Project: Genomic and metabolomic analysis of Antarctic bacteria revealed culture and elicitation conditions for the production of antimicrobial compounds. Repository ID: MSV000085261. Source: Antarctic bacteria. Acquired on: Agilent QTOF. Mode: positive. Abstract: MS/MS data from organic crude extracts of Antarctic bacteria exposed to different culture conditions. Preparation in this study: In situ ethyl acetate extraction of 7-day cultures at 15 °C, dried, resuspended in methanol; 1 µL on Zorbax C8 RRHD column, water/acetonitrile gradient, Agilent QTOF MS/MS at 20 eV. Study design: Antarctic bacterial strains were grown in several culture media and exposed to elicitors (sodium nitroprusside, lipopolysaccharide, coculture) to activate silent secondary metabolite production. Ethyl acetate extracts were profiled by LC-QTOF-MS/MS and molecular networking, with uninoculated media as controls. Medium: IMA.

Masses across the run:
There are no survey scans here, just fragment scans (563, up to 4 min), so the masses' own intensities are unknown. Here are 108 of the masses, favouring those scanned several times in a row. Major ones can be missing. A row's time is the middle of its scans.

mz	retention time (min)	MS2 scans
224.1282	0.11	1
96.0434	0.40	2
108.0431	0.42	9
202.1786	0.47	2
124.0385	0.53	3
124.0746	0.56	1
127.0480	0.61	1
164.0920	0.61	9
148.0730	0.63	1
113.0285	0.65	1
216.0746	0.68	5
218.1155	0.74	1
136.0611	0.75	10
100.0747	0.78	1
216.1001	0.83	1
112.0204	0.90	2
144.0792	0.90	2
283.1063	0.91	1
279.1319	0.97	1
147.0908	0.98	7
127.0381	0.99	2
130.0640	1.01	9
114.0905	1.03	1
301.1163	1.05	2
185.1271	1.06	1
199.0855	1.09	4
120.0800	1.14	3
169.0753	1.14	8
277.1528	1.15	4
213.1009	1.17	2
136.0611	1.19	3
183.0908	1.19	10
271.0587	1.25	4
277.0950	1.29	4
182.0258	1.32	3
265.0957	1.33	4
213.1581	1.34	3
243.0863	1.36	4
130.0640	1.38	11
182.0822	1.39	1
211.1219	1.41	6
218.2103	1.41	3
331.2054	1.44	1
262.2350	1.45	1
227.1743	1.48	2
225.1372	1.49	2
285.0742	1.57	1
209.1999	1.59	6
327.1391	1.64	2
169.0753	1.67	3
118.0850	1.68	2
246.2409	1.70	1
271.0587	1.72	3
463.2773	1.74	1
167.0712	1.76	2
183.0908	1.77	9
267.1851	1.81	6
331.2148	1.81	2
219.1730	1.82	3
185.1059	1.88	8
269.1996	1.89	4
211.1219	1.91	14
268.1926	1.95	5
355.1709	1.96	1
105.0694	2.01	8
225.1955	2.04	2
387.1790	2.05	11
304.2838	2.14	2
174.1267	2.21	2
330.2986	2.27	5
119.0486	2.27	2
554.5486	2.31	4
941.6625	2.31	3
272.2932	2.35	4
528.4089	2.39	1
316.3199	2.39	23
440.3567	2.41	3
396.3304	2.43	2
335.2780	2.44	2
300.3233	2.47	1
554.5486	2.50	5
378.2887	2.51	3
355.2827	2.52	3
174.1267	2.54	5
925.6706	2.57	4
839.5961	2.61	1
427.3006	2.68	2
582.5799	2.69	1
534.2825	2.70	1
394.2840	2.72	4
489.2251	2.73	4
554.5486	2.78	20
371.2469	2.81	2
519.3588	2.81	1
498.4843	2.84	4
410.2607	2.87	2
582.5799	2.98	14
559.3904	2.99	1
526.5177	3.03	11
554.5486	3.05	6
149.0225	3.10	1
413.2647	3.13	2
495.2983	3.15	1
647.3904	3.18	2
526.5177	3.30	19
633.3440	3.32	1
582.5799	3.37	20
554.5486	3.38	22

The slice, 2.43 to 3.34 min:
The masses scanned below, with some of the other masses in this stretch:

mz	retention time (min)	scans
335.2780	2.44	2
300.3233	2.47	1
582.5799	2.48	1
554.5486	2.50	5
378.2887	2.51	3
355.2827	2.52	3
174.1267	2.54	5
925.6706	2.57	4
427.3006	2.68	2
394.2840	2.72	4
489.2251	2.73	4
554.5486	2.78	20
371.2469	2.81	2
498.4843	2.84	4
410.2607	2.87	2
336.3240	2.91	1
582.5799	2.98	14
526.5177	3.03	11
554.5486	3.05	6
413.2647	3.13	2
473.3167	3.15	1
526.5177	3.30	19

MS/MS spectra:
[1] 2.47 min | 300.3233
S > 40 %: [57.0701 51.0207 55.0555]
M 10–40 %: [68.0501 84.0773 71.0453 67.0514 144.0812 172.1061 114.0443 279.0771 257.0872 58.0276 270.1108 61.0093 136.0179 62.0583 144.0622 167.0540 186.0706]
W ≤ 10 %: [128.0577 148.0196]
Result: Best ion formula, uncertain: C19H42NO+. A better scan would help confirm this. Some main peaks are unassigned, so the spectrum may be mixed.

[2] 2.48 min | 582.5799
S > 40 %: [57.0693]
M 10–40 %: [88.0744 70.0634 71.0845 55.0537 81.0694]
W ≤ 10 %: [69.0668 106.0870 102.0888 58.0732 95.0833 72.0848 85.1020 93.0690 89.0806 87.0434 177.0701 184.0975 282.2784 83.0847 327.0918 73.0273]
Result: Candidate ion formulas, none certain: C37H76NO3+ 0.76. Top candidate: [M+H]+ of C37H75NO3. Under C37H76NO3+: assigned product ions: 106.0870 C4H12NO2+, 93.0690 C7H9+, 88.0744 C4H10NO+, 87.0434 C4H7O2+, 85.1020 C6H13+, 81.0694 C6H9+, 71.0845 C5H11+, 70.0634 C4H8N+, 57.0693 C4H9+, 55.0537 C4H7+. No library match.

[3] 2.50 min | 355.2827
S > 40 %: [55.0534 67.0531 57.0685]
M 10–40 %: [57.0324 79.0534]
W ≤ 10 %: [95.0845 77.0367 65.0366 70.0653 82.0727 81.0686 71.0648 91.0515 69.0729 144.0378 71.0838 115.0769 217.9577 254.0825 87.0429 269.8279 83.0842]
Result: Likely formula C21H38O4 ([M+H]+, ion C21H39O4+).
Peak assignments:
m/z 55.0534 C4H7+
m/z 57.0324 C3H5O+
m/z 57.0685 C4H9+
m/z 67.0531 C5H7+
m/z 71.0838 C5H11+
m/z 77.0367 C6H5+
m/z 79.0534 C6H7+
m/z 81.0686 C6H9+
m/z 95.0845 C7H11+

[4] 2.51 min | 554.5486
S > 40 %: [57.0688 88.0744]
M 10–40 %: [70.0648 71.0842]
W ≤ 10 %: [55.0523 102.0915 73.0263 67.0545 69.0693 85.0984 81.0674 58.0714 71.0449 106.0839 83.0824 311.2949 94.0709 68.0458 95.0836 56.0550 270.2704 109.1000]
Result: Best ion formula, uncertain: C35H72NO3+.
Peak assignments:
m/z 57.0688 C4H9+
m/z 67.0545 C5H7+
m/z 69.0693 C5H9+
m/z 71.0842 C5H11+

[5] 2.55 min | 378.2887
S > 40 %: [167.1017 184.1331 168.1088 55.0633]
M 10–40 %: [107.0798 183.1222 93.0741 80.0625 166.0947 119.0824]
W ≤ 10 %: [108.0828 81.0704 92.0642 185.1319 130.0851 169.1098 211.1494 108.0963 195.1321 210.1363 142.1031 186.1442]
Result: By mass alone: 107.0798 C3H11N2O2+, 81.0704 C6H9+. No confident formula. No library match.

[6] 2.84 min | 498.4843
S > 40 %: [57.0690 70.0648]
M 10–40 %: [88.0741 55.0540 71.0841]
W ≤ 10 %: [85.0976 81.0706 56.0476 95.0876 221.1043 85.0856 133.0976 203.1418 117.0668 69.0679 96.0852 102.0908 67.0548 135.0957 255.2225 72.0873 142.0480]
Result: Ion formula C31H64NO3+; adduct and structure open.
Peak assignments:
m/z 55.0540 C4H7+
m/z 57.0690 C4H9+
m/z 67.0548 C5H7+
m/z 71.0841 C5H11+
m/z 81.0706 C6H9+

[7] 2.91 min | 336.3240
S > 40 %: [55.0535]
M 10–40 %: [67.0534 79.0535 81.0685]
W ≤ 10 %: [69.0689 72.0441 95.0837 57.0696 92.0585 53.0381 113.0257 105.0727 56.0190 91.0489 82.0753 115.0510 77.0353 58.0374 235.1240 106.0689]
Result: Ion formula C22H42NO+; adduct and structure open.
Peak assignments:
m/z 53.0381 C4H5+
m/z 55.0535 C4H7+
m/z 57.0696 C4H9+
m/z 67.0534 C5H7+
m/z 69.0689 C5H9+
m/z 72.0441 C3H6NO+
m/z 79.0535 C6H7+
m/z 81.0685 C6H9+
m/z 95.0837 C7H11+

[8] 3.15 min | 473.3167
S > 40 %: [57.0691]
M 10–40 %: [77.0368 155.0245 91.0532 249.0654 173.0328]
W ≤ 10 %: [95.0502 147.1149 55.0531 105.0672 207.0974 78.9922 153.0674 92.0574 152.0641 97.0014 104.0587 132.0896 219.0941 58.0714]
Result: Ion formula C29H46O3P+; adduct and structure open.
Peak assignments:
m/z 55.0531 C4H7+
m/z 57.0691 C4H9+
m/z 77.0368 C6H5+
m/z 91.0532 C7H7+
m/z 147.1149 C11H15+
m/z 249.0654 C13H14O3P+

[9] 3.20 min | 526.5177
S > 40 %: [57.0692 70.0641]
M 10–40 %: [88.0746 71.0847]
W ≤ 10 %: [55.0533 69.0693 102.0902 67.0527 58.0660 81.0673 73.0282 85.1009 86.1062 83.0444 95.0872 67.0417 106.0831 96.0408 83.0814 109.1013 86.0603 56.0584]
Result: Ion formula C33H68NO3+; adduct and structure open.
Peak assignments:
m/z 55.0533 C4H7+
m/z 57.0692 C4H9+
m/z 67.0527 C5H7+
m/z 69.0693 C5H9+
m/z 71.0847 C5H11+
m/z 73.0282 C3H5O2+
m/z 85.1009 C6H13+

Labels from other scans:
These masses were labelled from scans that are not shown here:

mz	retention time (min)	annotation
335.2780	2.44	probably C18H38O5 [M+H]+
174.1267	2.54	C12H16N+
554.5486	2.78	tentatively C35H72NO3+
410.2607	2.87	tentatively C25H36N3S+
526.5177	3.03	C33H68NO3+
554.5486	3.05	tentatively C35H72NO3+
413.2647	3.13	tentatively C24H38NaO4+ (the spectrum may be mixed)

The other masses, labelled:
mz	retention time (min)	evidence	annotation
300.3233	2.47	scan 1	tentatively C19H42NO+ (the spectrum may be mixed)
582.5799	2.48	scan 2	unassigned
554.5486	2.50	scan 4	tentatively C35H72NO3+
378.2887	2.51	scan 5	unassigned
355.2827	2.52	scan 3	probably C21H38O4 [M+H]+
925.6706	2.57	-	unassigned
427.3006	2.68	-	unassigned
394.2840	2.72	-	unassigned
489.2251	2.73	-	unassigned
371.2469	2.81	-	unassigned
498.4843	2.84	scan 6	C31H64NO3+
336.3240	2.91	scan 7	C22H42NO+
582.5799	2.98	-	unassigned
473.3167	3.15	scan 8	C29H46O3P+
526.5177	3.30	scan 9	C33H68NO3+